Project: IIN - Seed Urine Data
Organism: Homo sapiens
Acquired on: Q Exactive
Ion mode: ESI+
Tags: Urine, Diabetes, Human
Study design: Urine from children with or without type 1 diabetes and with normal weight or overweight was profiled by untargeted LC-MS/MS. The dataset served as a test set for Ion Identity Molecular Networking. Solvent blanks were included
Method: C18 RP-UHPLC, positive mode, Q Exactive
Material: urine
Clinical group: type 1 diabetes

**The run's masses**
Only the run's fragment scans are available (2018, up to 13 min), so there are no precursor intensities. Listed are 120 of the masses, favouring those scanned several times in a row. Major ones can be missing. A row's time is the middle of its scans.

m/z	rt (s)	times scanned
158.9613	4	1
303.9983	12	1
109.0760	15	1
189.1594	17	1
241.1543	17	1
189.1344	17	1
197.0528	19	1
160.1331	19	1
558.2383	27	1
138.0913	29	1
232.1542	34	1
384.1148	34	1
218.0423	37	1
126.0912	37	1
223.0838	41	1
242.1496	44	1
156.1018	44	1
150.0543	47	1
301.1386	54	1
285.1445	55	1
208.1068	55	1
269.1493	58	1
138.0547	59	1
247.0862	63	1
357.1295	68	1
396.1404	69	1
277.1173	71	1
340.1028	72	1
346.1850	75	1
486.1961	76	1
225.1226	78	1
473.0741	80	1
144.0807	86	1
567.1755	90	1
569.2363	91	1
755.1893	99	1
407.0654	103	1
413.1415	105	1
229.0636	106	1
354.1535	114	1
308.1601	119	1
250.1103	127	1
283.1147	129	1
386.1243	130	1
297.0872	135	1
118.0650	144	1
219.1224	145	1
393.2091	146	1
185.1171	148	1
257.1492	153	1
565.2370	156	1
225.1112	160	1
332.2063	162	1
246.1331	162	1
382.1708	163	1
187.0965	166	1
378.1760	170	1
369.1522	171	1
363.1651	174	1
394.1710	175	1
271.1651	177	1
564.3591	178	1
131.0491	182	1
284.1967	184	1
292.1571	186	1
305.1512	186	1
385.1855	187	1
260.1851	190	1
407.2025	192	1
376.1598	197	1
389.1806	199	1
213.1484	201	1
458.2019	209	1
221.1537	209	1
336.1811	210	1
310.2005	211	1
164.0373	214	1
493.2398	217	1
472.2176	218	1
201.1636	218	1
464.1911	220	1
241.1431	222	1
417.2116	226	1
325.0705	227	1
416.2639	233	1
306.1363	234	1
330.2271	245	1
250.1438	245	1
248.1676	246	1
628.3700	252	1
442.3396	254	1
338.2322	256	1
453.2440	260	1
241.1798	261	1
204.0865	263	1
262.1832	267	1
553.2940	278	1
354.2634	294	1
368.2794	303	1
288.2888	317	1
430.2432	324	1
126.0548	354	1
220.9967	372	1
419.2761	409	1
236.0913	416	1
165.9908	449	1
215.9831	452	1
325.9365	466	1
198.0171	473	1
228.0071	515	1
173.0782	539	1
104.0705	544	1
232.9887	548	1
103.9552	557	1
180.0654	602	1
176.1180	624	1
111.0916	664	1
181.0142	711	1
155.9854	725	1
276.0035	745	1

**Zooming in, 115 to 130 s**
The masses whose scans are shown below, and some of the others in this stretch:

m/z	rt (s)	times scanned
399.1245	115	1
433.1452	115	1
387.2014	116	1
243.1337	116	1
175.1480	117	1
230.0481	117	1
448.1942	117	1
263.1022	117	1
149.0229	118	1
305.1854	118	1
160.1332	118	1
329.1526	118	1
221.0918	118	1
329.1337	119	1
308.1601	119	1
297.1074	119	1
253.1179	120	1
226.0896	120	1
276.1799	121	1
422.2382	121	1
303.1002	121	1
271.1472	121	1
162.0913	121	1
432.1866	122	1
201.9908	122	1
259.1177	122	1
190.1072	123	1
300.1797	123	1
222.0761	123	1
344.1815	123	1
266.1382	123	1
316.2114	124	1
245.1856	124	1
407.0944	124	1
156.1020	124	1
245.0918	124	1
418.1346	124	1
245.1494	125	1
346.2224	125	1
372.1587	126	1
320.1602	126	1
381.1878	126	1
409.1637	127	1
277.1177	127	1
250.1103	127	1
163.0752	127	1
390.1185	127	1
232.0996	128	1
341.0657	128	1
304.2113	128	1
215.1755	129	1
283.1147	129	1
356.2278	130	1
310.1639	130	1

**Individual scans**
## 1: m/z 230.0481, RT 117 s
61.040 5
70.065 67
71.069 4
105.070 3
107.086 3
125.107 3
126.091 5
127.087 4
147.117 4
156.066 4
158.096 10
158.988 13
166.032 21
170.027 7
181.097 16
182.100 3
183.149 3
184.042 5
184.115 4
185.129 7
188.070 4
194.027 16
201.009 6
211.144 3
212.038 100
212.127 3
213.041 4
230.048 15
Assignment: Best ion formula, uncertain: C9H12NO4S+. Estimated probability 0.63.
Assigned peaks: 70.065 C4H8N+ (loss of C5H4O4S); 126.091 C7H12NO+ (loss of C2O3S); 166.032 C8H8NOS+ (loss of CH2O2 + H2O); 170.027 C7H8NO2S+ (loss of C2H4O2); 184.042 C8H10NO2S+ (loss of CH2O2); 194.027 C9H8NO2S+ (loss of 2 H2O); 212.038 C9H10NO3S+ (loss of H2O); 230.048 precursor

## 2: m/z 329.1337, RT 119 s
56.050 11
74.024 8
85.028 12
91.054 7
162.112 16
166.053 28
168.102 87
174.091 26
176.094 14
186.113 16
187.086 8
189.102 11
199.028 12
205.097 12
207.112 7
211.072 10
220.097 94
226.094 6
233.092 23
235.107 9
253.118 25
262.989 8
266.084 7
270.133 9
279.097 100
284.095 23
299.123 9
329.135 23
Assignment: Best ion formula, uncertain: C14H21N2O7+. Estimated probability 0.61.
Assigned peaks: 56.050 C3H6N+; 74.024 C2H4NO2+; 85.028 C4H5O2+; 91.054 C7H7+; 162.112 C7H16NO3+ (loss of C7H5NO4); 166.053 C11H6N2+•; 168.102 C9H14NO2+ (loss of C5H7NO5); 174.091 C11H12NO+ (loss of C3H9NO6); 176.094 C10H12N2O+•; 186.113 C9H16NO3+ (loss of C5H5NO4); 187.086 C11H11N2O+; 189.102 C11H13N2O+ (loss of C3H8O6); 205.097 C11H13N2O2+ (loss of C3H8O5); 207.112 C11H15N2O2+ (loss of C3H6O5); 211.072 C9H11N2O4+ (loss of C5H10O3); 220.097 C12H14NO3+ (loss of C2H7NO4); 233.092 C12H13N2O3+; 235.107 C12H15N2O3+ (loss of C2H6O4); 253.118 C12H17N2O4+ (loss of C2H4O3); 270.133 C13H20NO5+ (loss of CHNO2); 279.097 C13H15N2O5+; 299.123 C13H19N2O6+ (loss of CH2O); 329.135 precursor

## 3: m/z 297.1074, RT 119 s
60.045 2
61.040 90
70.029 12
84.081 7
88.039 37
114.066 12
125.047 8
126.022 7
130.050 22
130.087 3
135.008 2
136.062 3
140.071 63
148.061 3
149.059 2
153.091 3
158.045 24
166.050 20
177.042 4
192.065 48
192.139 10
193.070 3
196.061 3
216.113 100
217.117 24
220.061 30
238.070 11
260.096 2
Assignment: Likely formula C13H16N2O6 ([M+H]+, ion C13H17N2O6+). Estimated probability 0.83. Class: Carboxylic acids and derivatives.
Assigned peaks: 70.029 C3H4NO+; 84.081 C5H10N+; 88.039 C3H6NO2+; 130.050 C5H8NO3+ (loss of C8H9NO3); 140.071 C7H10NO2+ (loss of C6H7NO4); 158.045 C6H8NO4+ (loss of C7H9NO2); 166.050 C8H8NO3+ (loss of C5H9NO3); 192.065 C10H10NO3+ (loss of C3H7NO3); 220.061 C11H10NO4+ (loss of C2H7NO2); 238.070 C11H12NO5+ (loss of C2H5NO)

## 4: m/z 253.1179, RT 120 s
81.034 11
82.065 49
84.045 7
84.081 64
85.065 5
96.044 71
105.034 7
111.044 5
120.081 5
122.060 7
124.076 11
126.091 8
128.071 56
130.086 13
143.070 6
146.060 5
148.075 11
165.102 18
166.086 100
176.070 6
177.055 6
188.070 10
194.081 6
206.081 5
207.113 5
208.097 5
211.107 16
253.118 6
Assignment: Ion formula C12H17N2O4+; adduct and structure open. Estimated probability 0.99.
Assigned peaks: 81.034 C5H5O+ (loss of C7H12N2O3); 82.065 C5H8N+ (loss of C7H9NO4); 84.045 C4H6NO+ (loss of C8H11NO3); 84.081 C5H10N+ (loss of C7H7NO4); 85.065 C5H9O+ (loss of C7H8N2O3); 96.044 C5H6NO+ (loss of C7H11NO3); 105.034 C7H5O+ (loss of C5H12N2O3); 111.044 C6H7O2+ (loss of C6H10N2O2); 120.081 C8H10N+ (loss of C4H7NO4); 122.060 C7H8NO+ (loss of C5H9NO3); 124.076 C7H10NO+ (loss of C5H7NO3); 126.091 C7H12NO+ (loss of C5H5NO3); 128.071 C6H10NO2+ (loss of C6H7NO2); 130.086 C6H12NO2+ (loss of C6H5NO2); 143.070 C7H11O3+ (loss of C5H6N2O); 146.060 C9H8NO+ (loss of C3H9NO3); 148.075 C9H10NO+ (loss of C3H7NO3); 165.102 C9H13N2O+ (loss of C3H4O3); 166.086 C9H12NO2+ (loss of C3H5NO2); 176.070 C10H10NO2+ (loss of C2H7NO2); 177.055 C10H9O3+ (loss of C2H8N2O); 188.070 C11H10NO2+; 194.081 C10H12NO3+ (loss of C2H5NO); 206.081 C11H12NO3+ (loss of CH5NO); 207.113 C11H15N2O2+ (loss of CH2O2); 208.097 C11H14NO3+ (loss of CH3NO); 211.107 C10H15N2O3+ (loss of C2H2O); 253.118 precursor

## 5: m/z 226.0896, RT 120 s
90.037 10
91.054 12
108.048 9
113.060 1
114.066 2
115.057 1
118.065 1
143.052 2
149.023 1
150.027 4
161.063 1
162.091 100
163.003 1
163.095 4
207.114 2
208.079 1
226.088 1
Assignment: Best ion formula, uncertain: C11H16NO2S+. Estimated probability 0.51.
Assigned peaks: 90.037 C3H8NS+ (loss of C8H8O2); 91.054 C7H7+ (loss of C4H9NO2S); 108.048 C3H10NOS+ (loss of C8H6O); 162.091 C10H12NO+ (loss of CH4OS); 226.088 precursor

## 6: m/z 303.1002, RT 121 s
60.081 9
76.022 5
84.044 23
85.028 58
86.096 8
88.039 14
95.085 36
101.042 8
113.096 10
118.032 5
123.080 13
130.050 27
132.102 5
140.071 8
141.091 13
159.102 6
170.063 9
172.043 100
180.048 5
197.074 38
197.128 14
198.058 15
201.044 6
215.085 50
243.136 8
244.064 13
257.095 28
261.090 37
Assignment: Likely formula C12H18N2O5S ([M+H]+, ion C12H19N2O5S+). Estimated probability 0.88. Class: Carboxylic acids and derivatives.
Assigned peaks: 60.081 C3H10N+; 76.022 C2H6NS+; 84.044 C4H6NO+; 85.028 C4H5O2+; 86.096 C5H12N+; 88.039 C3H6NO2+; 95.085 C7H11+; 101.042 C5H9S+; 113.096 C7H13O+ (loss of C5H6N2O4S); 118.032 C4H8NOS+ (loss of C8H11NO4); 123.080 C8H11O+ (loss of C4H8N2O4S); 130.050 C5H8NO3+ (loss of C7H11NO2S); 132.102 C6H14NO2+ (loss of C6H5NO3S); 140.071 C7H10NO2+ (loss of C5H9NO3S); 141.091 C8H13O2+ (loss of C4H6N2O3S); 159.102 C8H15O3+ (loss of C4H4N2O2S); 170.063 C8H12NOS+ (loss of C4H7NO4); 172.043 C7H10NO2S+ (loss of C5H9NO3); 180.048 C9H10NOS+ (loss of C3H9NO4); 197.074 C9H13N2OS+ (loss of C3H6O4); 197.128 C10H17N2O2+ (loss of C2H2O3S); 198.058 C9H12NO2S+ (loss of C3H7NO3); 215.085 C9H15N2O2S+ (loss of C3H4O3); 244.064 C10H14NO4S+ (loss of C2H5NO); 257.095 C11H17N2O3S+ (loss of CH2O2); 261.090 C10H17N2O4S+ (loss of C2H2O)

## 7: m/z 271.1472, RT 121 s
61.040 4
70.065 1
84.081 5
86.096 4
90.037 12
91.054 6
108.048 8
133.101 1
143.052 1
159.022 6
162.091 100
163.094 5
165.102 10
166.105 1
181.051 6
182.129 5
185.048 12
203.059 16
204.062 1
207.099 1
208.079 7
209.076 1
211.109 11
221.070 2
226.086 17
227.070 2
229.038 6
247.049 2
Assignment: By mass alone: 165.102 C9H13N2O+, 91.054 C7H7+, 84.081 C5H10N+. Candidate ion formulas, none certain: C13H23N2O2S+ 0.11. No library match.

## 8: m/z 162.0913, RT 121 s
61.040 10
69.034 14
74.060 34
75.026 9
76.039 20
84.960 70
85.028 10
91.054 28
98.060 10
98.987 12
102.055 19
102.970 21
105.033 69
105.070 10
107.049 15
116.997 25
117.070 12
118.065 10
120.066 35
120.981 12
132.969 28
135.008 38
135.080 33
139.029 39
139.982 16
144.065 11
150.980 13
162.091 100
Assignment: Best ion formula, uncertain: C10H12NO+.

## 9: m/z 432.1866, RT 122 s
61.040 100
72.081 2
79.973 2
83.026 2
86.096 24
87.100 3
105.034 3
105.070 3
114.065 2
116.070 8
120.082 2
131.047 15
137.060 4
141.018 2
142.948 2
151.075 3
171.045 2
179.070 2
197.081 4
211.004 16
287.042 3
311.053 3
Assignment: By mass alone: 116.070 C5H10NO2+, 86.096 C5H12N+. Often a marker: 86.096 (leucine or isoleucine immonium); isomers are possible. Formula: undetermined. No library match.

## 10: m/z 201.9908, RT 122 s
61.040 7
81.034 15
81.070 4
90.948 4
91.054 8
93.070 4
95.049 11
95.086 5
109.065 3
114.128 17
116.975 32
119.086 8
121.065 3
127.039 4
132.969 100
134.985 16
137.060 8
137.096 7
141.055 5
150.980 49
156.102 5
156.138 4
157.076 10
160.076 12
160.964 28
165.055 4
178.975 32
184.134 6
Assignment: Reads as inorganic or metal-containing ion. Estimated probability 0.80.

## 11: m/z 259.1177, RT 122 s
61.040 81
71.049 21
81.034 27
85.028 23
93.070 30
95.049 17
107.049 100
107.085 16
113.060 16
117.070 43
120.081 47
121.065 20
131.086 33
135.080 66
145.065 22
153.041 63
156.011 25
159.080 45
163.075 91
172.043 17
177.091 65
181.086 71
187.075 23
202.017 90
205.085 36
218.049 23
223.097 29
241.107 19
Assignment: Precursor loses H2O to 241.107, 2 H2O to 223.097, 3 H2O to 205.085, C6H10O4 to 113.060. By mass alone: 135.080 C9H11O+, 121.065 C8H9O+, 120.081 C8H10N+, 113.060 C6H9O2+, 107.085 C8H11+, 107.049 C7H7O+, 95.049 C6H7O+, 93.070 C7H9+, 85.028 C4H5O2+, 81.034 C5H5O+, 71.049 C4H7O+. Often a marker: 120.081 (phenylalanine immonium); isomers are possible. Formula: undetermined. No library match.

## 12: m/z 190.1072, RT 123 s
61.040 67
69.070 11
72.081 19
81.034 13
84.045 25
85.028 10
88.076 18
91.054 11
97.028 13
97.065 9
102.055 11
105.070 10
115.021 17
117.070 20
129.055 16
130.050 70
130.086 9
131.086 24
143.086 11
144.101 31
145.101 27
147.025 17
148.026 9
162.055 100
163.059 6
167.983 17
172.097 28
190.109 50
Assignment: Ion formula C8H16NO4+; adduct and structure open.

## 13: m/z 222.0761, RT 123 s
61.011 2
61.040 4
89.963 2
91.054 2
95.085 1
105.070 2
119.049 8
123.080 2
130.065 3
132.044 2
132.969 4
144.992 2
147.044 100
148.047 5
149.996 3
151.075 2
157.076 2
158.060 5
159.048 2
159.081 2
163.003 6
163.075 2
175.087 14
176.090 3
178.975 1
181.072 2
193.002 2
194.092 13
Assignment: Ion formula C11H12NO4+; adduct and structure open. Estimated probability 0.94.
Assigned peaks: 119.049 C8H7O+ (loss of C3H5NO3); 147.044 C9H7O2+ (loss of C2H5NO2); 158.060 C10H8NO+ (loss of CH2O2 + H2O)

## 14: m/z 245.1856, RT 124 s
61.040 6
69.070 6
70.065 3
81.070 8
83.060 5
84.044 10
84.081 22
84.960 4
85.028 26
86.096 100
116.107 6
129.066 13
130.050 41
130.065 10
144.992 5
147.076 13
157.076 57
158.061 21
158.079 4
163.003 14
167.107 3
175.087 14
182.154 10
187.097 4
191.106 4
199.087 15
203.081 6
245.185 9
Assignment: Best ion formula, uncertain: C12H25N2O3+. Estimated probability 0.57. Class: Carboxylic acids and derivatives.
Assigned peaks: 69.070 C5H9+ (loss of C7H16N2O3); 81.070 C6H9+ (loss of C6H16N2O3); 83.060 C4H7N2+ (loss of C8H18O3); 84.044 C4H6NO+ (loss of C8H19NO2); 84.081 C5H10N+ (loss of C7H15NO3); 85.028 C4H5O2+ (loss of C8H20N2O); 86.096 C5H12N+ (loss of C7H13NO3); 116.107 C6H14NO+ (loss of C6H11NO2); 129.066 C5H9N2O2+ (loss of C7H16O); 130.050 C5H8NO3+ (loss of C7H17N); 130.065 C9H8N+; 147.076 C5H11N2O3+ (loss of C7H14); 182.154 C11H20NO+ (loss of CH5NO2); 245.185 precursor

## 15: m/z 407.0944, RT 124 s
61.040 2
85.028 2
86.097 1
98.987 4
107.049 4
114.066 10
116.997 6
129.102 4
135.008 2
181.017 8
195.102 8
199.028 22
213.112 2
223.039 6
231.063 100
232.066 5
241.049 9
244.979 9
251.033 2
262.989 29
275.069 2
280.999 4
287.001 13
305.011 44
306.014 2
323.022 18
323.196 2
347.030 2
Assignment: Likely formula C17H20O10 ([M+Na]+, ion C17H20NaO10+). Estimated probability 0.79.
Assigned peaks: 107.049 C7H7O+; 195.102 C11H15O3+; 231.063 C11H12NaO4+ (loss of C6H8O6); 241.049 C14H9O4+; 287.001 C8H8NaO10+ (loss of C9H12)

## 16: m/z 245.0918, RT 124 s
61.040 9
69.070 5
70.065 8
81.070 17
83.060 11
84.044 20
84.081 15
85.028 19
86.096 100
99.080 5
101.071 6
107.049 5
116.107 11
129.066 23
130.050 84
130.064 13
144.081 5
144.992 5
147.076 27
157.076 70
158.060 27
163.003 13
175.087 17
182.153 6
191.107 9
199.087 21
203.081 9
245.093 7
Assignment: Ion formula C13H13N2O3+; adduct and structure open. Estimated probability 0.93.
Assigned peaks: 69.070 C5H9+ (loss of C8H4N2O3); 70.065 C4H8N+ (loss of C9H5NO3); 81.070 C6H9+ (loss of C7H4N2O3); 83.060 C4H7N2+ (loss of C9H6O3); 84.044 C4H6NO+ (loss of C9H7NO2); 85.028 C4H5O2+ (loss of C9H8N2O); 107.049 C7H7O+ (loss of C6H6N2O2); 129.066 C5H9N2O2+ (loss of C8H4O); 130.050 C5H8NO3+ (loss of C8H5N); 130.064 C9H8N+ (loss of C4H5NO3); 144.081 C10H10N+ (loss of C3H3NO3); 157.076 C10H9N2+ (loss of C3H4O3); 158.060 C10H8NO+ (loss of C3H5NO2); 175.087 C10H11N2O+ (loss of C3H2O2); 199.087 C12H11N2O+ (loss of CH2O2); 203.081 C11H11N2O2+ (loss of C2H2O); 245.093 precursor

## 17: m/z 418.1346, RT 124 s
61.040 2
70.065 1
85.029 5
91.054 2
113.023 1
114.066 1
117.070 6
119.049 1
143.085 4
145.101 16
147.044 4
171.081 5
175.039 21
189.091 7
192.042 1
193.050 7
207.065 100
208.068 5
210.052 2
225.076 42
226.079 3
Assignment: Tentatively Sinapic acid glucuronide, COc1cc(C=CC(=O)O)cc(OC)c1OC1OC(C(=O)O)C(O)C(O)C1O or a related isomer (C17H20O11, [M+NH4]+). Estimated probability 0.52. Class: Organooxygen compounds.
Ranked candidates for C17H20O11 [M+NH4]+: Sinapic acid glucuronide, COc1cc(C=CC(=O)O)cc(OC)c1OC1OC(C(=O)O)C(O)C(O)C1O: 11%; other: 89%
Assigned peaks: 85.029 C4H5O2+; 117.070 C9H9+; 143.085 C11H11+; 145.101 C11H13+; 147.044 C9H7O2+; 171.081 C12H11O+; 175.039 C10H7O3+; 189.091 C12H13O2+; 193.050 C10H9O4+; 207.065 C11H11O4+; 225.076 C11H13O5+ (loss of C6H11NO6)

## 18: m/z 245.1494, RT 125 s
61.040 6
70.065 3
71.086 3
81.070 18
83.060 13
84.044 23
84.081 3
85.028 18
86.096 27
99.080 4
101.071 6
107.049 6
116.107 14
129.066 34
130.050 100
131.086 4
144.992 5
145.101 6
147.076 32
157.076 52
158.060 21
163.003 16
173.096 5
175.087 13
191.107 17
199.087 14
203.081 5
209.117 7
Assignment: [M+H]+ of C11H20N2O4; best candidate, uncertain: isocaproylglutamine, CC(C)CCC(=O)NC(CCC(N)=O)C(=O)O. Estimated probability 0.62. Class: Carboxylic acids and derivatives.
Ranked candidates for C11H20N2O4 [M+H]+: isocaproylglutamine, CC(C)CCC(=O)NC(CCC(N)=O)C(=O)O: 62%; hexanoylglutamine, CCCCCC(=O)NC(CCC(N)=O)C(=O)O: 17%; other: 21%
Assigned peaks: 81.070 C6H9+ (loss of C5H12N2O4); 83.060 C4H7N2+ (loss of C7H14O4); 84.044 C4H6NO+ (loss of C7H15NO3); 85.028 C4H5O2+ (loss of C7H16N2O2); 86.096 C5H12N+ (loss of C6H9NO4); 99.080 C6H11O+ (loss of C5H10N2O3); 101.071 C4H9N2O+ (loss of C7H12O3); 107.049 C7H7O+; 116.107 C6H14NO+ (loss of C5H7NO3); 129.066 C5H9N2O2+ (loss of C6H12O2); 130.050 C5H8NO3+ (loss of C6H13NO); 147.076 C5H11N2O3+ (loss of C6H10O); 157.076 C10H9N2+; 175.087 C10H11N2O+

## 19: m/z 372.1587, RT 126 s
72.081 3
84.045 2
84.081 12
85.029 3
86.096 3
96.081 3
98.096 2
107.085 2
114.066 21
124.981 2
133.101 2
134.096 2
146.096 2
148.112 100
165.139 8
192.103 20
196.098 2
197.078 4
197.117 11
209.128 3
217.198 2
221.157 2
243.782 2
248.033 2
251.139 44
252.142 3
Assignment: By mass alone: 165.139 C10H17N2+, 148.112 C10H14N+, 114.066 C4H8N3O+, 84.081 C5H10N+. Candidate ion formulas, none certain: C16H26N3O5S+ 0.46. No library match.

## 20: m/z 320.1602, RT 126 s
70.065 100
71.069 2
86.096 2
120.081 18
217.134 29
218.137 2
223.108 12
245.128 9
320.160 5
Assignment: Likely Pro-Phe-Gly, O=C(O)CNC(=O)C(Cc1ccccc1)NC(=O)C1CCCN1 or a close isomer (C16H21N3O4, [M+H]+). Estimated probability 0.78. Class: Polypeptides.
Assigned peaks: 70.065 C4H8N+; 120.081 C8H10N+; 217.134 C13H17N2O+ (loss of C3H5NO3); 223.108 C11H15N2O3+ (loss of C5H7NO); 245.128 C14H17N2O2+ (loss of C2H5NO2); 320.160 precursor

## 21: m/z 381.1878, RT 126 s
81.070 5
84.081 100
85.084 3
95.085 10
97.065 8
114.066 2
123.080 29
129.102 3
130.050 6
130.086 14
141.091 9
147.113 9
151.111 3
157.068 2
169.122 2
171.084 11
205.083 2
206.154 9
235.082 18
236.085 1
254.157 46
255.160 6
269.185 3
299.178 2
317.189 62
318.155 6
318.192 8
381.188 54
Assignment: By mass alone: 147.113 C6H15N2O2+, 141.091 C8H13O2+, 130.086 C6H12NO2+, 130.050 C5H8NO3+, 123.080 C8H11O+, 97.065 C6H9O+, 95.085 C7H11+, 84.081 C5H10N+, 81.070 C6H9+. Often a marker: 84.081 (lysine or pipecolate immonium); isomers are possible. Candidate ion formulas, none certain: C16H33N2O4S2+ 0.22. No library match.

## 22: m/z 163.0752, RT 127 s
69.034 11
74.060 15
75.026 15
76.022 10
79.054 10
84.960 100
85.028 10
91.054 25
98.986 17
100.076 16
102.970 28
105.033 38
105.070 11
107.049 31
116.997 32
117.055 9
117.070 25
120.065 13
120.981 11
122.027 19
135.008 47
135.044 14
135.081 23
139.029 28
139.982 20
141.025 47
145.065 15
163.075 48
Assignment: Best ion formula, uncertain: C10H11O2+. Some main peaks are unassigned, so the spectrum may be mixed.

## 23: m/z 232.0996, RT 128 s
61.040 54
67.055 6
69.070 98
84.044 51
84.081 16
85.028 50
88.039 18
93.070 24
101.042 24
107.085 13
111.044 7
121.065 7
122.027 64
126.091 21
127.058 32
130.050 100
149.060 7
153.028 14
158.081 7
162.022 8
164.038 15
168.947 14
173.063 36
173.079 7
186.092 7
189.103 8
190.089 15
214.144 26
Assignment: Likely formula C10H17NO3S ([M+H]+, ion C10H18NO3S+). Estimated probability 0.76. Class: Carboxylic acids and derivatives.
Assigned peaks: 67.055 C5H7+ (loss of C5H11NO3S); 69.070 C5H9+ (loss of C5H9NO3S); 84.044 C4H6NO+ (loss of C6H12O2S); 84.081 C5H10N+ (loss of C5H8O3S); 85.028 C4H5O2+ (loss of C6H13NOS); 88.039 C3H6NO2+ (loss of C7H12OS); 93.070 C7H9+ (loss of C3H9NO3S); 101.042 C5H9S+ (loss of C5H9NO3); 107.085 C8H11+ (loss of C2H7NO3S); 111.044 C6H7O2+ (loss of C4H11NOS); 121.065 C8H9O+; 122.027 C3H8NO2S+ (loss of C7H10O); 126.091 C7H12NO+ (loss of C3H6O2S); 127.058 C7H11S+ (loss of C3H7NO3); 130.050 C5H8NO3+ (loss of C5H10S); 149.060 C9H9O2+; 158.081 C7H12NO3+ (loss of C3H6S); 162.022 C5H8NO3S+ (loss of C5H10); 164.038 C5H10NO3S+ (loss of C5H8); 173.063 C8H13O2S+ (loss of C2H5NO); 190.089 C8H16NO2S+ (loss of C2H2O)

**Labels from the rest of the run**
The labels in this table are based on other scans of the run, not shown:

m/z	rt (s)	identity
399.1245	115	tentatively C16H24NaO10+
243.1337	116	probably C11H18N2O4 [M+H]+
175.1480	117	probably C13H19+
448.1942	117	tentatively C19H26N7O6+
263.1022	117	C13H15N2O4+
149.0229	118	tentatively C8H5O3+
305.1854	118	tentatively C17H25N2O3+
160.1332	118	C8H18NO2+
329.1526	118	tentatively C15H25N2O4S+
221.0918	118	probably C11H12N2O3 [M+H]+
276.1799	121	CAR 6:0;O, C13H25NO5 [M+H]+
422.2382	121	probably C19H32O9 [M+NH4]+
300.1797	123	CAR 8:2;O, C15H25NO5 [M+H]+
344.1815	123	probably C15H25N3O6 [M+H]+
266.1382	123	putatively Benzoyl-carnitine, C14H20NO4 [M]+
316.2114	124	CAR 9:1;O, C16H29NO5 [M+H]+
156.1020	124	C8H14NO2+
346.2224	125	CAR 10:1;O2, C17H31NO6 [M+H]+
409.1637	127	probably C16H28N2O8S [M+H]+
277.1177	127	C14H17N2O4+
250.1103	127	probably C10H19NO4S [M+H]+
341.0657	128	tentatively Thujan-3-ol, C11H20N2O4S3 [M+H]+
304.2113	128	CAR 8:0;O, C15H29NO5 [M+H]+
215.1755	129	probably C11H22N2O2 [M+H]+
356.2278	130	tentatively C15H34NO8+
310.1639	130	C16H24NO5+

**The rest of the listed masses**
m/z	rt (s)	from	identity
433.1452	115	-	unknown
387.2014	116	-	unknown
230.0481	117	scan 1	tentatively C9H12NO4S+
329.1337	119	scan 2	tentatively C14H21N2O7+
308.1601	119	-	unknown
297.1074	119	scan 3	probably C13H16N2O6 [M+H]+
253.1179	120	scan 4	C12H17N2O4+
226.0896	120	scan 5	tentatively C11H16NO2S+
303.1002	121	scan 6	probably C12H18N2O5S [M+H]+
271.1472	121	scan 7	unknown
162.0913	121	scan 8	tentatively C10H12NO+
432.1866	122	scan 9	unknown
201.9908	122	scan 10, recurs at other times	probably an inorganic or metal-containing ion (perhaps background, or a peak's tail)
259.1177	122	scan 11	unknown
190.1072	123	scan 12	probably C8H16NO4+
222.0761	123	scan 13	C11H12NO4+
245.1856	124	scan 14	tentatively C12H25N2O3+
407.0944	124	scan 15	probably C17H20O10 [M+Na]+
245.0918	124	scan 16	C13H13N2O3+
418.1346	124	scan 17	tentatively Sinapic acid glucuronide or an isomer, C17H20O11 [M+NH4]+
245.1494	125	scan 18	tentatively isocaproylglutamine, C11H20N2O4 [M+H]+
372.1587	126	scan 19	unknown
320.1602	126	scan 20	likely Pro-Phe-Gly or an isomer, C16H21N3O4 [M+H]+
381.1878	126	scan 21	unknown
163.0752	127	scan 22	tentatively C10H11O2+ (the spectrum may be mixed)
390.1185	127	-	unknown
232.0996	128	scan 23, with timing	probably [M+H-H2O]+ of the molecule that gives 250.1103 (C10H19NO4S)
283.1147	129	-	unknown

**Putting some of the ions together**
- At 127 s, 2 masses probably come from one molecule, C10H19NO4S: 250.1103 [M+H]+ and 232.0996 [M+H-H2O]+.